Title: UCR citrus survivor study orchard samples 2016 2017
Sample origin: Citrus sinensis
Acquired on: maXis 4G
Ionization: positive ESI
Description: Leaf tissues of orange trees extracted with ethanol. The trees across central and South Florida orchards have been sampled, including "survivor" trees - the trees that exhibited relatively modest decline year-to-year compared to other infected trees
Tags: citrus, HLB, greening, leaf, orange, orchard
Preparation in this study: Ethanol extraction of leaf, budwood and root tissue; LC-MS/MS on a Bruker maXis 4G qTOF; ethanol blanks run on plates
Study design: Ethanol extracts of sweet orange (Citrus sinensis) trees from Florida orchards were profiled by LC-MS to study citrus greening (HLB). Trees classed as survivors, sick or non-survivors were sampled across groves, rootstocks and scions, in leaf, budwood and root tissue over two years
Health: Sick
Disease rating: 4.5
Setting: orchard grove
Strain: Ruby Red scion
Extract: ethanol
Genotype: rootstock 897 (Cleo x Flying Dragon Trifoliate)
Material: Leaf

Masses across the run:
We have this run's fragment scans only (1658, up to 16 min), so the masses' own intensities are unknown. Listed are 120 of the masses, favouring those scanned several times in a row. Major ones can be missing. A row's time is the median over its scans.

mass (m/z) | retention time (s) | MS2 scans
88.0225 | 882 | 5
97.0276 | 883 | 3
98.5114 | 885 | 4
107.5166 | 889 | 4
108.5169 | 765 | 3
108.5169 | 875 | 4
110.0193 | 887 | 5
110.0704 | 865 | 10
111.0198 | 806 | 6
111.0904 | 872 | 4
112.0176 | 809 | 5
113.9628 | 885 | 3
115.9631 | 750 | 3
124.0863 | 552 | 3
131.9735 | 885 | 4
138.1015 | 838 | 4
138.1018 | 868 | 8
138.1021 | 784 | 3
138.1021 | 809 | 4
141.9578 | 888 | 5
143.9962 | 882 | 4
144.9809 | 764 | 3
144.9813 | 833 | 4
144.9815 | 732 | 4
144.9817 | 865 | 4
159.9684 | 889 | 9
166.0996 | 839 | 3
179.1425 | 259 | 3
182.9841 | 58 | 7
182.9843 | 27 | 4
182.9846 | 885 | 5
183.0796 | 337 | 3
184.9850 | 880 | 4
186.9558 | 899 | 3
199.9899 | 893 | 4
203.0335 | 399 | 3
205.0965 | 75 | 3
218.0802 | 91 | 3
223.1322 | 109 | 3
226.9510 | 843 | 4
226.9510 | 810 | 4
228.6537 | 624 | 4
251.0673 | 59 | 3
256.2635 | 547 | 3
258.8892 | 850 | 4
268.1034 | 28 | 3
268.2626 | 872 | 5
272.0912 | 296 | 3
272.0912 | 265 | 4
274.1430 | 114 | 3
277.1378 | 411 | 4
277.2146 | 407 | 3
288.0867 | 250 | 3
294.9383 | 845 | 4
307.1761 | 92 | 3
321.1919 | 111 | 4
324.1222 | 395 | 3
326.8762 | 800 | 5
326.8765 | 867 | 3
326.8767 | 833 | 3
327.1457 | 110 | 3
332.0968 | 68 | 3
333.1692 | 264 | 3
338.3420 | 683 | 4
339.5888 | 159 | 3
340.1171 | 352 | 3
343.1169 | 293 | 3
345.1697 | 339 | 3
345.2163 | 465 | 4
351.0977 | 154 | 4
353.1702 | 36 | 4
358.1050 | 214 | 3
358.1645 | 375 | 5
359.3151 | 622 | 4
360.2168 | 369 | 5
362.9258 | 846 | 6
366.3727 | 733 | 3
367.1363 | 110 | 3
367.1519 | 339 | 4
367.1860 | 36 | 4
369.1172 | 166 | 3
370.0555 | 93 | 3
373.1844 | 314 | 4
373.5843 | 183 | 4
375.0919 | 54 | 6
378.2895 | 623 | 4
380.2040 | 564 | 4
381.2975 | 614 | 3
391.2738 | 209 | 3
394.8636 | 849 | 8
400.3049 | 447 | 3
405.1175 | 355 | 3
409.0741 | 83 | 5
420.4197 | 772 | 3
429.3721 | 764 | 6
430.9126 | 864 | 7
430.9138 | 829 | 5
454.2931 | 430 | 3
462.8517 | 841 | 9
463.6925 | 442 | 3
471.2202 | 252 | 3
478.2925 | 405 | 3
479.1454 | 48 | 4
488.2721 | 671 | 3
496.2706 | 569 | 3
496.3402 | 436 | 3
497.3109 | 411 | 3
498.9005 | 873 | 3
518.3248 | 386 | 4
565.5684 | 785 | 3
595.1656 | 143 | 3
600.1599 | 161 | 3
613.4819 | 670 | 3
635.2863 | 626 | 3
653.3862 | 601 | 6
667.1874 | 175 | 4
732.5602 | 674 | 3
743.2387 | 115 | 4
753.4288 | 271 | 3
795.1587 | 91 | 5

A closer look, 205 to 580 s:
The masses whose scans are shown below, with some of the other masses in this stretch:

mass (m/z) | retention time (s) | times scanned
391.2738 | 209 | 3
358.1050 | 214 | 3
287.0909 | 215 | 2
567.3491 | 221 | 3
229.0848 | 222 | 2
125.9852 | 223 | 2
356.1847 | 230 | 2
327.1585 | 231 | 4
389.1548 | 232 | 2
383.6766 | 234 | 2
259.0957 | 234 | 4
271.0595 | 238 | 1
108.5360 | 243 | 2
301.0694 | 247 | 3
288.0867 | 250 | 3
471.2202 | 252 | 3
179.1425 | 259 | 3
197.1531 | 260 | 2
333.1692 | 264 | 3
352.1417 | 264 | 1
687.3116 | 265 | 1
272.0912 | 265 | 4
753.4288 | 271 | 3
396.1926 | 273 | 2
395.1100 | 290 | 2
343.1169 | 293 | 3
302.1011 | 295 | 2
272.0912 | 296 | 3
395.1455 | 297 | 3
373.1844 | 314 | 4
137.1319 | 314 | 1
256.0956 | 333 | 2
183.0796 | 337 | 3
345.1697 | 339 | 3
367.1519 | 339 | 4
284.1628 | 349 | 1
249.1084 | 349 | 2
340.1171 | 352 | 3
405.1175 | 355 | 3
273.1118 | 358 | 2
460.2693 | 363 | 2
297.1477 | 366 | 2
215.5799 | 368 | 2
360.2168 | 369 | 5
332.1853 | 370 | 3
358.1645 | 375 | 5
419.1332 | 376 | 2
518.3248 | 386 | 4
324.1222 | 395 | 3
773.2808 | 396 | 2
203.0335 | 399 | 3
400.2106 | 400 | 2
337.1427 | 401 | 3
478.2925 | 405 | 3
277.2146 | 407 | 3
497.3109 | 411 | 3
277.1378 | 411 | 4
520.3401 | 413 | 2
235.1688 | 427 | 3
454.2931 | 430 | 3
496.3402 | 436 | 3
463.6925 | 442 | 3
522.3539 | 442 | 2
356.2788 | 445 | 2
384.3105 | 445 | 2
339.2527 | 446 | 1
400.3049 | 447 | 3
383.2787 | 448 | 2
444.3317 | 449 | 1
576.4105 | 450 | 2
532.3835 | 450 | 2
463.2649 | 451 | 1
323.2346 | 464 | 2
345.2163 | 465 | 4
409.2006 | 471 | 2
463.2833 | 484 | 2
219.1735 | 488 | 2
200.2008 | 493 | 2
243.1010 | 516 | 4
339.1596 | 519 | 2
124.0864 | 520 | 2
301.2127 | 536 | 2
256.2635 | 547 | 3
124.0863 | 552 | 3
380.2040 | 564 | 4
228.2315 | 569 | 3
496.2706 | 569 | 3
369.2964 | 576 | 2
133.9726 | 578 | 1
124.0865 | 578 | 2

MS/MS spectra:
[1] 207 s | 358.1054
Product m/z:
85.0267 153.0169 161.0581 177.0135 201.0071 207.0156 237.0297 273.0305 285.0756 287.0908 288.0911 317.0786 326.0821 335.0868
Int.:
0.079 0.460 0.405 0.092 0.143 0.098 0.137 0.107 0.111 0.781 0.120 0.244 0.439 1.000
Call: Reads as metal adduct ion. Confidence 0.55.

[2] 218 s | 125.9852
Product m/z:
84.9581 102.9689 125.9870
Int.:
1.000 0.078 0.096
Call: Likely calcium adduct ion: CaC3H4NO2+. This scan alone may not settle the call. Confidence 0.70.

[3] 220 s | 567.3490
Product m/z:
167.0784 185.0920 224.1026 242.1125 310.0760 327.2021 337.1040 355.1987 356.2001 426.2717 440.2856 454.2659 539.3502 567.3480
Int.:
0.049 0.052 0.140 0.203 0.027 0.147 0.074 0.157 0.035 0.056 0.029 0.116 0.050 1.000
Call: Likely formula C27H46N6O7 ([M+H]+, ion C27H47N6O7+). Confidence 0.95. Likely class: Carboxylic acids and derivatives.
Annotated peaks:
185.0920 C8H13N2O3+
224.1026 C10H14N3O3+
242.1125 C10H16N3O4+
310.0760 C11H12N5O6+
327.2021 C15H27N4O4+
337.1040 C15H17N2O7+
355.1987 C16H27N4O5+
440.2856 C21H38N5O5+
539.3502 C26H47N6O6+
567.3480 C27H47N6O7+ precursor
Structure candidates for C27H46N6O7 [M+H]+, most likely first:
Cyclo(glycylleucylvalylleucylprolylseryl), CC(C)CC1N=C(O)C(C(C)C)N=C(O)C(CC(C)C)N=C(O)CN=C(O)C(CO)N=C(O)C2CCCN2C1=O 9%
CCC(C)C1NC(=O)CNC(=O)C(CO)NC(=O)C2CCCN2C(=O)C(C(C)CC)NC(=O)C(C(C)C)NC1=O (in silico) 6%
something else 85%

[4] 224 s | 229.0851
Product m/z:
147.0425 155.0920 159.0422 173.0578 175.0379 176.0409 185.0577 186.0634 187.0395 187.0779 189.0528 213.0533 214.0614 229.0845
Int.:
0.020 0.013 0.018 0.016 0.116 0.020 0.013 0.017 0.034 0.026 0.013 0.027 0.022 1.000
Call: Likely formula C14H12O3 ([M+H]+, ion C14H13O3+). Confidence 0.80. Likely class: Coumarins and derivatives. This scan alone may not settle the call.
Annotated peaks:
147.0425 C9H7O2+
175.0379 C10H7O3+
187.0395 C11H7O3+
189.0528 C11H9O3+
213.0533 C13H9O3+
229.0845 C14H13O3+ precursor
Structure candidates for C14H12O3 [M+H]+, most likely first:
Seselin, CC1(C)C=Cc2c(ccc3ccc(=O)oc23)O1 8%
angenomalin, C=C(C)C1Cc2c(ccc3ccc(=O)oc23)O1 7%
something else 85%

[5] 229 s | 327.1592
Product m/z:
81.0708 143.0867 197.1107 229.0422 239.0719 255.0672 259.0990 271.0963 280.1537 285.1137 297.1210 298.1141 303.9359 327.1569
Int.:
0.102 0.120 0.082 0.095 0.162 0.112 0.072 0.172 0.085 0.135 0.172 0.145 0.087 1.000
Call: Likely formula C20H22O4 ([M+H]+, ion C20H23O4+).

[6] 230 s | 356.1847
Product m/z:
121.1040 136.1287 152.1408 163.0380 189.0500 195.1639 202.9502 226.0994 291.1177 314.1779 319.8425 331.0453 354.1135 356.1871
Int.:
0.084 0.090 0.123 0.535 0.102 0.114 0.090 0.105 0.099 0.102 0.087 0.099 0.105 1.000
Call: Tentative composition C21H26NO4+.

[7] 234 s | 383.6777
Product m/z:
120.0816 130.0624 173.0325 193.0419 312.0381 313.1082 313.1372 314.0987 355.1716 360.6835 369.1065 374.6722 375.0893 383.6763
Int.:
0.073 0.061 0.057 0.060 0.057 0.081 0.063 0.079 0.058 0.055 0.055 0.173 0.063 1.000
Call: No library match. No confident formula. Low-mass fragments fit 120.0816 C8H10N+.

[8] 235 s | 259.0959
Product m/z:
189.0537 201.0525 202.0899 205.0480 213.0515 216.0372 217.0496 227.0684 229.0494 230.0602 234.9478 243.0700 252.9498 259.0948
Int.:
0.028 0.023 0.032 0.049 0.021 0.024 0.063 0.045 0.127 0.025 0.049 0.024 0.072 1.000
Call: Likely formula C15H14O4 ([M+H]+, ion C15H15O4+).

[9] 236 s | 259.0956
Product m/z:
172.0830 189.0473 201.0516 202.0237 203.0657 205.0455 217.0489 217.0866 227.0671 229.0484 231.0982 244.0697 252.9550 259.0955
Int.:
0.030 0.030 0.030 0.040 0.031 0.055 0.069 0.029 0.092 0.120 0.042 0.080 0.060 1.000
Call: Composition C15H15O4+; not identified further.

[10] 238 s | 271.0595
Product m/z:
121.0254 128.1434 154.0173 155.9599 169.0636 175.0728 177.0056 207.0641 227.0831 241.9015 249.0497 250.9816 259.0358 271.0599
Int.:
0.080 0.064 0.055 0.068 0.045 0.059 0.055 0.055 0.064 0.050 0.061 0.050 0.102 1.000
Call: Tentative composition C15H11O5+. This ion alone may not settle the call.

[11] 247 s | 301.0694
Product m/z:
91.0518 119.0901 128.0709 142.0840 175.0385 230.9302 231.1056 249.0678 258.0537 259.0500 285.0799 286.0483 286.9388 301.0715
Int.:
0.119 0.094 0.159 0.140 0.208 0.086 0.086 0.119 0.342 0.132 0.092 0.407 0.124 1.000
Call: Tentative composition C16H13O6+.

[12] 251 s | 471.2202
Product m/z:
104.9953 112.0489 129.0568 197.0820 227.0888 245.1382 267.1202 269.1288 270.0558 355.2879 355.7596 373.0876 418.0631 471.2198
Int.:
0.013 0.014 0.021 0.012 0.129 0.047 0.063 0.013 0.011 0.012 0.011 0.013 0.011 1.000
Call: Likely formula C21H36O10 ([M+Na]+, ion C21H36NaO10+). This scan alone may not settle the call. Confidence 0.92.
Annotated peaks:
104.9953 C4H2NaO2+
197.0820 C10H13O4+
227.0888 C9H16NaO5+
245.1382 C12H21O5+
471.2198 C21H36NaO10+ precursor

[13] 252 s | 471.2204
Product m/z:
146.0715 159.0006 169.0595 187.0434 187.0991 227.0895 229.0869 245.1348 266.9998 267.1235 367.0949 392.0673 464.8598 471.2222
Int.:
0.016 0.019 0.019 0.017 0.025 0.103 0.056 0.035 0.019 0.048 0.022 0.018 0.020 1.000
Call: Composition C21H36NaO10+; not identified further. This scan alone may not settle the call.

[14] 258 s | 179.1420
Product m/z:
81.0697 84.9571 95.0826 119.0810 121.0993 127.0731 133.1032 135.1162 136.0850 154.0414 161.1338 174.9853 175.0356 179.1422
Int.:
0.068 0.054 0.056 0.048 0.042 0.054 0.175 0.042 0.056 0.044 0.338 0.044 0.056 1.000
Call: Likely formula C12H18O ([M+H]+, ion C12H19O+).

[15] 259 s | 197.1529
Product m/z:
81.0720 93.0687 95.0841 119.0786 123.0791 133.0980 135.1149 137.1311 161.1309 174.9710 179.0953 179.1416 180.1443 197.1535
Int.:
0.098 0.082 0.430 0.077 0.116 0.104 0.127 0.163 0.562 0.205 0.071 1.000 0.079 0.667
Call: Composition C12H21O2+; not identified further. Confidence 1.00.
Annotated peaks:
93.0687 C7H9+
95.0841 C7H11+
123.0791 C8H11O+
137.1311 C10H17+
161.1309 C12H17+
179.1416 C12H19O+
197.1535 C12H21O2+ precursor

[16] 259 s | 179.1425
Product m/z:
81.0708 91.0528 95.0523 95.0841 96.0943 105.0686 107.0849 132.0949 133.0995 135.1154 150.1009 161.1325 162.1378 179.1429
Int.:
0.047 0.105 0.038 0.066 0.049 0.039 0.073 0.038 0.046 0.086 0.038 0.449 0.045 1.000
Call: Composition C12H19O+; not identified further. Confidence 1.00.
Annotated peaks:
81.0708 C6H9+
91.0528 C7H7+
95.0841 C7H11+
105.0686 C8H9+
107.0849 C8H11+
135.1154 C10H15+
161.1325 C12H17+
179.1429 C12H19O+ precursor

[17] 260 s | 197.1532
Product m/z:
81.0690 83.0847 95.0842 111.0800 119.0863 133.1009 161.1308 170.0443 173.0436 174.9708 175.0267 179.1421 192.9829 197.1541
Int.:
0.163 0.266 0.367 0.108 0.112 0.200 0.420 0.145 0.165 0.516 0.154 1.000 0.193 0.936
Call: Likely formula C12H20O2 ([M+H]+, ion C12H21O2+). Confidence 0.72.
Annotated peaks:
81.0690 C6H9+
83.0847 C6H11+
95.0842 C7H11+
111.0800 C7H11O+
119.0863 C9H11+
133.1009 C10H13+
161.1308 C12H17+
179.1421 C12H19O+
197.1541 C12H21O2+ precursor
Structure candidates for C12H20O2 [M+H]+, most likely first:
6-Dodecen-4-olide, CCCCCC=CCC1CCC(=O)O1 24%
S-Cucujolide II, CC1CCCCCCC=CCC(=O)O1 5%
4-(5,5-dimethylcyclohexen-1-yl)butanoic acid, CC1(C)CCC=C(CCCC(=O)O)C1 3%
something else 68%

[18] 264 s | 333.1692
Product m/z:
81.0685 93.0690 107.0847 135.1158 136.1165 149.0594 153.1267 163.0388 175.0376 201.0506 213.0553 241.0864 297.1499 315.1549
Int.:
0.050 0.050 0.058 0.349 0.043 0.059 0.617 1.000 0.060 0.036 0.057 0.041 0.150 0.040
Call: Tentatively Marmin, CC(=CCOc1ccc2ccc(=O)oc2c1)CCC(O)C(C)(C)O (C19H24O5, [M+H]+). Confidence 0.63.
Annotated peaks:
81.0685 C6H9+
93.0690 C7H9+
107.0847 C8H11+
135.1158 C10H15+
149.0594 C9H9O2+
153.1267 C10H17O+
163.0388 C9H7O3+
175.0376 C10H7O3+
297.1499 C19H21O3+
Structure candidates for C19H24O5 [M+H]+, most likely first:
Marmin, CC(=CCOc1ccc2ccc(=O)oc2c1)CCC(O)C(C)(C)O 63%
something else 37%

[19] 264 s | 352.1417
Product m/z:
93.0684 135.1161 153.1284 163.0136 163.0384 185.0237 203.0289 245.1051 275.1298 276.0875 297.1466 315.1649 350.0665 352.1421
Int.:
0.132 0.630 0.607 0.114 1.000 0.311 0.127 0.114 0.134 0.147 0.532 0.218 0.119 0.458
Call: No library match. Candidate ion formulas, none certain: C17H23ClN3O3+, score 0.08. Low-mass fragments fit 153.1284 C10H17O+.

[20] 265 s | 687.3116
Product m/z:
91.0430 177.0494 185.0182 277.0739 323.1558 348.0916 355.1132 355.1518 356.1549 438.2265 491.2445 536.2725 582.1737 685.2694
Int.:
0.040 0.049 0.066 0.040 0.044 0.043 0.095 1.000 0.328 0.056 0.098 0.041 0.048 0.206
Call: Comes out with scan 18, and together they fit one molecule, C19H24O5, as [M+H]+ there and [2M+Na]+ here. Tentatively Marmin, CC(=CCOc1ccc2ccc(=O)oc2c1)CCC(O)C(C)(C)O (C19H24O5, [2M+Na]+). This ion alone may not settle the call. Confidence 0.58.
Annotated peaks:
491.2445 C30H35O6+

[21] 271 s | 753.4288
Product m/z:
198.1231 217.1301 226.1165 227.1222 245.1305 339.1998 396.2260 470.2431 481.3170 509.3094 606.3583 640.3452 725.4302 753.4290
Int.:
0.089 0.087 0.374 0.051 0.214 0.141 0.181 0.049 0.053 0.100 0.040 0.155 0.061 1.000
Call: Likely formula C38H56N8O8 ([M+H]+, ion C38H57N8O8+). Confidence 0.94. Likely class: Carboxylic acids and derivatives.
Annotated peaks:
198.1231 C9H16N3O2+
217.1301 C8H17N4O3+
725.4302 C37H57N8O7+
753.4290 C38H57N8O8+ precursor

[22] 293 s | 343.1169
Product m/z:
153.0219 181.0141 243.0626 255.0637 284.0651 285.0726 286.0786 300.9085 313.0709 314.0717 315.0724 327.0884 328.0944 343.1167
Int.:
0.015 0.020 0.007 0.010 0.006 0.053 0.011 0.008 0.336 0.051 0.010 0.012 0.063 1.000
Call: [M+H]+ of C19H18O6: 6-Demethoxytangeretin, COc1ccc(-c2cc(=O)c3c(OC)cc(OC)c(OC)c3o2)cc1, or an isomer much like it. Confidence 0.94. Likely class: Flavonoids.
Annotated peaks:
181.0141 C8H5O5+
313.0709 C17H13O6+
343.1167 C19H19O6+ precursor
Structure candidates for C19H18O6 [M+H]+, most likely first:
6-Demethoxytangeretin, COc1ccc(-c2cc(=O)c3c(OC)cc(OC)c(OC)c3o2)cc1 26%
Scutellarein tetramethyl ether, COc1ccc(-c2cc(=O)c3c(OC)c(OC)c(OC)cc3o2)cc1 8%
something else 66%

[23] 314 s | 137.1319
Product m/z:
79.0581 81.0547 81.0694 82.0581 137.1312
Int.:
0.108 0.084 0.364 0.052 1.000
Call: Composition C10H17+; not identified further. Confidence 0.98.
Annotated peaks:
81.0694 C6H9+
137.1312 C10H17+ precursor

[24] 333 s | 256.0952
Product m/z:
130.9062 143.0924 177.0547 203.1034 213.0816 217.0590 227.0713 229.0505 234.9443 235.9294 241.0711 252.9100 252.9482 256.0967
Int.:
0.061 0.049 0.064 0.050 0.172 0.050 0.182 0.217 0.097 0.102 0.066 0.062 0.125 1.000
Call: Composition C15H14NO3+; not identified further. This scan alone may not settle the call.

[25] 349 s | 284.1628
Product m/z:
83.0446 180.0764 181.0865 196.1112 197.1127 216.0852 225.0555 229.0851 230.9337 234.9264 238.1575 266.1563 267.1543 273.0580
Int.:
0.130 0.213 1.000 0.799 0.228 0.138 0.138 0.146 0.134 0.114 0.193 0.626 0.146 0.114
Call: Likely formula C18H21NO2 ([M+H]+, ion C18H22NO2+). Some main peaks are unassigned, so the spectrum may be mixed.

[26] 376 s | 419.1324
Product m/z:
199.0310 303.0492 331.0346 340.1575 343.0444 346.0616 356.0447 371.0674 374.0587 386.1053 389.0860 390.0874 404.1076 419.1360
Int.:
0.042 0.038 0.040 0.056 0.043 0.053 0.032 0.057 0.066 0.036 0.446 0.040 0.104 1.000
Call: Likely formula C21H22O9 ([M+H]+, ion C21H23O9+). Confidence 0.93. Likely class: Flavonoids.
Annotated peaks:
303.0492 C15H11O7+
389.0860 C19H17O9+
419.1360 C21H23O9+ precursor

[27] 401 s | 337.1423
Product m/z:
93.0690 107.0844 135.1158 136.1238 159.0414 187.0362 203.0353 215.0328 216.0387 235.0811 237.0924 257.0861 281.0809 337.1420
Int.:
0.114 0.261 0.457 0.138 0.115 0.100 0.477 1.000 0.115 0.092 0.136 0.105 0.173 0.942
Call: Composition C21H21O4+; not identified further. Confidence 1.00.
Annotated peaks:
93.0690 C7H9+
107.0844 C8H11+
135.1158 C10H15+
203.0353 C11H7O4+
215.0328 C12H7O4+
237.0924 C16H13O2+
281.0809 C17H13O4+
337.1420 C21H21O4+ precursor

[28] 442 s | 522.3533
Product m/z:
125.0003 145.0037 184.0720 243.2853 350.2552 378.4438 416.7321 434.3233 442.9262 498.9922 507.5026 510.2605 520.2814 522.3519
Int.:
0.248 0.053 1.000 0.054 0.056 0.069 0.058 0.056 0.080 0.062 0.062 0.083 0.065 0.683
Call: Composition C26H53NO7P+; not identified further. Confidence 0.92. Likely class: Glycerophospholipids.
Annotated peaks:
125.0003 C2H6O4P+
145.0037 C5H6O3P+
184.0720 C5H15NO4P+
522.3519 C26H53NO7P+ precursor

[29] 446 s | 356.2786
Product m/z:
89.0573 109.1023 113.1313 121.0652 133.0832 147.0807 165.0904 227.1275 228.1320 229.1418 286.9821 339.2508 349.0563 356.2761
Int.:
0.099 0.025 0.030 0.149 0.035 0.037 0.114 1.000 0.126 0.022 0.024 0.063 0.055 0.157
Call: Likely CC(C)(C)CC(C)(C)c1ccc(OCCOCCOCCO)cc1 (C20H34O4, [M+NH4]+). Confidence 0.74. Likely class: Benzene and substituted derivatives.
Annotated peaks:
121.0652 C8H9O+
165.0904 C10H13O2+
227.1275 C12H19O4+ (piece *c1ccc(OCCOCCOCCO)cc1)
339.2508 C20H35O4+
356.2761 C20H38NO4+ precursor
Structure candidates for C20H34O4 [M+NH4]+, most likely first:
CC(C)(C)CC(C)(C)c1ccc(OCCOCCOCCO)cc1 74%
something else 26%

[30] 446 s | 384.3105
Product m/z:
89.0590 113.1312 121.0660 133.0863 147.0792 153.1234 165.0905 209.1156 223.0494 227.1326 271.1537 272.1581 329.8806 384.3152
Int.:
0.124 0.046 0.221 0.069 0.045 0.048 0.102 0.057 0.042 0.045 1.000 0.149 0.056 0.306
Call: Composition C22H42NO4+; not identified further. Some main peaks are unassigned, so the spectrum may be mixed.

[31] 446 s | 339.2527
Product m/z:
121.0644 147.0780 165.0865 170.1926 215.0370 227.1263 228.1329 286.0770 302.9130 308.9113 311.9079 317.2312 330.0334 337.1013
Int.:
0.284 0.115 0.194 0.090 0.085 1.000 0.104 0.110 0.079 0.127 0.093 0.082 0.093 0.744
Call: Comes out with scan 29, and together they fit one molecule, C20H34O4, as [M+NH4]+ there and [M+H]+ here. So this ion is probably C20H35O4+.

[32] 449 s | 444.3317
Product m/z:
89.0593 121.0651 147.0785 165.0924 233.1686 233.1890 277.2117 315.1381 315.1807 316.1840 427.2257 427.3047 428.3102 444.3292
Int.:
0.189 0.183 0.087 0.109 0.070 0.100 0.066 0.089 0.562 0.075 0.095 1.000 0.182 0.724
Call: Likely CC(C)(C)CC(C)(C)c1ccc(OCCOCCOCCOCCOCCO)cc1 (C24H42O6, [M+NH4]+). Confidence 0.70. Likely class: Benzene and substituted derivatives. This scan alone may not settle the call.
Annotated peaks:
121.0651 C8H9O+
233.1890 C16H25O+ (piece *CCOc1ccc(C(C)(C)CC(C)(C)C)cc1)
315.1807 C16H27O6+ (piece *c1ccc(OCCOCCOCCOCCOCCO)cc1)
427.3047 C24H43O6+
444.3292 C24H46NO6+ precursor
Structure candidates for C24H42O6 [M+NH4]+, most likely first:
CC(C)(C)CC(C)(C)c1ccc(OCCOCCOCCOCCOCCO)cc1 70%
CCCCCC(C)(C)c1ccc(OCCOCCOCCOCCOCCO)cc1 5%
something else 25%

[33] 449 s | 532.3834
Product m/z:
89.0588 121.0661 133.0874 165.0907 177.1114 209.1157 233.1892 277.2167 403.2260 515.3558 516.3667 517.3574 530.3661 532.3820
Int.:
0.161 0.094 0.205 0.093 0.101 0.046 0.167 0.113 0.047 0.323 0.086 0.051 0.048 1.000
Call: Composition C28H54NO8+; not identified further. Confidence 1.00. Likely class: Benzene and substituted derivatives.
Annotated peaks:
165.0907 C10H13O2+
209.1157 C12H17O3+
233.1892 C16H25O+
277.2167 C18H29O2+
515.3558 C28H51O8+
532.3820 C28H54NO8+ precursor

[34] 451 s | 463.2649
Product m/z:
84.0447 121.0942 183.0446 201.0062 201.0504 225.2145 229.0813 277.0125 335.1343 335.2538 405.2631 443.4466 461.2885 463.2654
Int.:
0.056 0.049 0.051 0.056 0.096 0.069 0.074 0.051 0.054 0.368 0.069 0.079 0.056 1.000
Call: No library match. No confident formula. Low-mass fragments fit 84.0447 C4H6NO+.

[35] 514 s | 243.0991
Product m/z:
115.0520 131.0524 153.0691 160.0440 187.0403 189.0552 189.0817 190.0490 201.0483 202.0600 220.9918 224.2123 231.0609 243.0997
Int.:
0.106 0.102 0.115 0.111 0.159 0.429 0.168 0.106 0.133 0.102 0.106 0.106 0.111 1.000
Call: Composition C15H15O3+; not identified further. This scan alone may not settle the call.

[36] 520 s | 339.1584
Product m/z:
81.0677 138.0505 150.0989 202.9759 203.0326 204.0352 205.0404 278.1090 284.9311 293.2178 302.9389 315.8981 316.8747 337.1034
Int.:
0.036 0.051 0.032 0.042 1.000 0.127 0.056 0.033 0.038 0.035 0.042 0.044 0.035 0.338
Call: Likely formula C21H22O4 ([M+H]+, ion C21H23O4+). Confidence 0.90.
Annotated peaks:
203.0326 C11H7O4+
Structure candidates for C21H22O4 [M+H]+, most likely first:
Bergamottin, CC(C)=CCCC(C)=CCOc1c2ccoc2cc2oc(=O)ccc12 25%
C=CC(C)(CCC=C(C)C)Oc1c2ccoc2cc2oc(=O)ccc12 10%
CC(C)=CCCC(C)=CCOc1cc(=O)oc2cc3occc3cc12 6%
CC1=C(COc2c3ccoc3cc3oc(=O)ccc23)CC(C)(C)CC1 4%
8-geranyloxypsoralen, CC(C)=CCCC(C)=CCOc1c2occc2cc2ccc(=O)oc12 4%
something else 51%

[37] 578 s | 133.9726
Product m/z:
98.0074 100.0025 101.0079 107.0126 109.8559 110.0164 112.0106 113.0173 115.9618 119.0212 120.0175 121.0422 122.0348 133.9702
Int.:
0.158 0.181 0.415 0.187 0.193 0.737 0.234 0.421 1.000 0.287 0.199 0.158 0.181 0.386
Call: Tentative composition C3H4NOS2+. Some main peaks are unassigned, so the spectrum may be mixed.

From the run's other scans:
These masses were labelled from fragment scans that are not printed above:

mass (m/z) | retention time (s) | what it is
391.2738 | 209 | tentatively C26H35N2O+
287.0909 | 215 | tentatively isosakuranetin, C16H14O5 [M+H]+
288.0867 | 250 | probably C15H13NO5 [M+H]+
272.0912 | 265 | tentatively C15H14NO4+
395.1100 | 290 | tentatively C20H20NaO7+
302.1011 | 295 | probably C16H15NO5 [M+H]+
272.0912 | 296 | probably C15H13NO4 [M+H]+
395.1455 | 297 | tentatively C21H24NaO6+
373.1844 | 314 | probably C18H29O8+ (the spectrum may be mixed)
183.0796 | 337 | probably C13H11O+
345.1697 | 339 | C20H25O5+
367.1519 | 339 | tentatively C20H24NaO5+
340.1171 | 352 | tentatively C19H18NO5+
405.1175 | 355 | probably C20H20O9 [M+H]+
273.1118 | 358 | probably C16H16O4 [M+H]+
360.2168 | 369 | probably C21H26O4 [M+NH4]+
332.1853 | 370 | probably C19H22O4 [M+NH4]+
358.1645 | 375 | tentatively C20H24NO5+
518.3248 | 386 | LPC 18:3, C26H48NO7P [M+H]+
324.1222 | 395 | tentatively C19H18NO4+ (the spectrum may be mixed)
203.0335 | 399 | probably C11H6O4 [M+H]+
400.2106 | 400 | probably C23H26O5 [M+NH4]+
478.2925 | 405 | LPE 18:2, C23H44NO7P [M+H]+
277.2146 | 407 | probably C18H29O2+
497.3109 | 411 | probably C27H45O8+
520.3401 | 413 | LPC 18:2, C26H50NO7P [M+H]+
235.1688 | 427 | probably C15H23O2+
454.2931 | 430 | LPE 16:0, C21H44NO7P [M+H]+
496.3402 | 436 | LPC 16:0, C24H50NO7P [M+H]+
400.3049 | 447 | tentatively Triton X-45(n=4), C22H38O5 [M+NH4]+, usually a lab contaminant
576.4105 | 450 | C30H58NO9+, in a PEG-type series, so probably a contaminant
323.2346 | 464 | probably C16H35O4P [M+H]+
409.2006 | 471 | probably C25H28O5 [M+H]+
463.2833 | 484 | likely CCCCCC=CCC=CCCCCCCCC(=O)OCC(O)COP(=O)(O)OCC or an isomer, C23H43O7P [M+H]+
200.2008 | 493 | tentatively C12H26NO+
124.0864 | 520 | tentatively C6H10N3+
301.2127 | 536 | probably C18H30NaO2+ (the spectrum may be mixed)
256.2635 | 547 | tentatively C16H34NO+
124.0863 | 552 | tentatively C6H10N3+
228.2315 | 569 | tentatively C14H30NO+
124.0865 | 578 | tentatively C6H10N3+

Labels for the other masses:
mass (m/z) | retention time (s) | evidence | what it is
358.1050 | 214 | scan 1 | probably a metal adduct ion
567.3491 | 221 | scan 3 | probably C27H46N6O7 [M+H]+
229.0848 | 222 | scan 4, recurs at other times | probably C14H12O3 [M+H]+ (perhaps background, or a peak's tail)
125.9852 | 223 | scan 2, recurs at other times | probably a calcium adduct ion (perhaps background, or a peak's tail)
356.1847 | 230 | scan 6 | tentatively C21H26NO4+
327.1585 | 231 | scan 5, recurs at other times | probably C20H22O4 [M+H]+ (perhaps background, or a peak's tail)
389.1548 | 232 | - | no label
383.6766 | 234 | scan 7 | no label
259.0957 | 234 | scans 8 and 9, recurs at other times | probably C15H14O4 [M+H]+ (perhaps background, or a peak's tail)
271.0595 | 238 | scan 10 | tentatively C15H11O5+
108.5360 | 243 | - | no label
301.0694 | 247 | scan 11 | tentatively C16H13O6+
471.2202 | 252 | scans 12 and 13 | probably C21H36O10 [M+Na]+
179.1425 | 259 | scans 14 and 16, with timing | probably [M+H-H2O]+ of the molecule that gives 197.1531 (C12H20O2)
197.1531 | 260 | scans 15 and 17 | probably C12H20O2 [M+H]+
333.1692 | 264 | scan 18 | tentatively Marmin, C19H24O5 [M+H]+
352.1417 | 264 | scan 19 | no label
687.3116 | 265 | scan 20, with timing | probably [2M+Na]+ of the molecule that gives 333.1692 (tentatively Marmin)
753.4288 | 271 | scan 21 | probably C38H56N8O8 [M+H]+
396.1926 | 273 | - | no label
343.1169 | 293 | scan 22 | 6-Demethoxytangeretin or an isomer, C19H18O6 [M+H]+
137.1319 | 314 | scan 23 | C10H17+
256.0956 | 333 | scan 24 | probably C15H14NO3+
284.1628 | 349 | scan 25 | probably C18H21NO2 [M+H]+ (the spectrum may be mixed)
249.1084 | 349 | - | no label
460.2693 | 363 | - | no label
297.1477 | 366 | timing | probably [M+H-H2O]+ of the molecule that gives 332.1853 (C19H22O4)
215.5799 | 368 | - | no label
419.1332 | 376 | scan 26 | probably C21H22O9 [M+H]+
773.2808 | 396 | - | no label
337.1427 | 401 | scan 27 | C21H21O4+
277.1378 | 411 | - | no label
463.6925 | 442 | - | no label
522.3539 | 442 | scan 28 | C26H53NO7P+
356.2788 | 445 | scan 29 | likely CC(C)(C)CC(C)(C)c1ccc(OCCOCCOCCO)cc1, C20H34O4 [M+NH4]+, usually a lab contaminant
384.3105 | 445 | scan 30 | probably C22H42NO4+ (the spectrum may be mixed)
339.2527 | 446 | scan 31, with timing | probably [M+H]+ of the molecule that gives 356.2788 (likely CC(C)(C)CC(C)(C)c1ccc(OCCOCCOCCO)cc1), usually a lab contaminant
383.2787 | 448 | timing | probably [M+H]+ of the molecule that gives 400.3049 (tentatively Triton X-45(n=4)), usually a lab contaminant
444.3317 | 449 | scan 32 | likely CC(C)(C)CC(C)(C)c1ccc(OCCOCCOCCOCCOCCO)cc1, C24H42O6 [M+NH4]+, usually a lab contaminant
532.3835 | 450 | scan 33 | C28H54NO8+, in a PEG-type series, so probably a contaminant
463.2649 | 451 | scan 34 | no label
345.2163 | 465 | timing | probably [M+Na]+ of the molecule that gives 323.2346 (C16H35O4P)
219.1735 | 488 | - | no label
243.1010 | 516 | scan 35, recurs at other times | probably C15H15O3+ (perhaps background, or a peak's tail)
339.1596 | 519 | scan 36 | probably C21H22O4 [M+H]+
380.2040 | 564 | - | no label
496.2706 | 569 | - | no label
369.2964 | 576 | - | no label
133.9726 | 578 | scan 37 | tentatively C3H4NOS2+ (the spectrum may be mixed)

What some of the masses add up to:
- At 260 s, 2 masses probably come from one molecule, C12H20O2: 197.1531 [M+H]+ and 179.1425 [M+H-H2O]+.
- At 264 s, 2 masses probably come from one molecule, tentatively Marmin (C19H24O5): 333.1692 [M+H]+ and 687.3116 [2M+Na]+.
- At 370 s, 2 masses probably come from one molecule, C19H22O4: 332.1853 [M+NH4]+ and 297.1477 [M+H-H2O]+.
- At 445 s, 2 masses probably come from one molecule, likely CC(C)(C)CC(C)(C)c1ccc(OCCOCCOCCO)cc1 (C20H34O4), usually a lab contaminant: 356.2788 [M+NH4]+ and 339.2527 [M+H]+.
- At 447 s, 2 masses probably come from one molecule, tentatively Triton X-45(n=4) (C22H38O5), usually a lab contaminant: 400.3049 [M+NH4]+ and 383.2787 [M+H]+.
- At 464 s, 2 masses probably come from one molecule, C16H35O4P: 323.2346 [M+H]+ and 345.2163 [M+Na]+.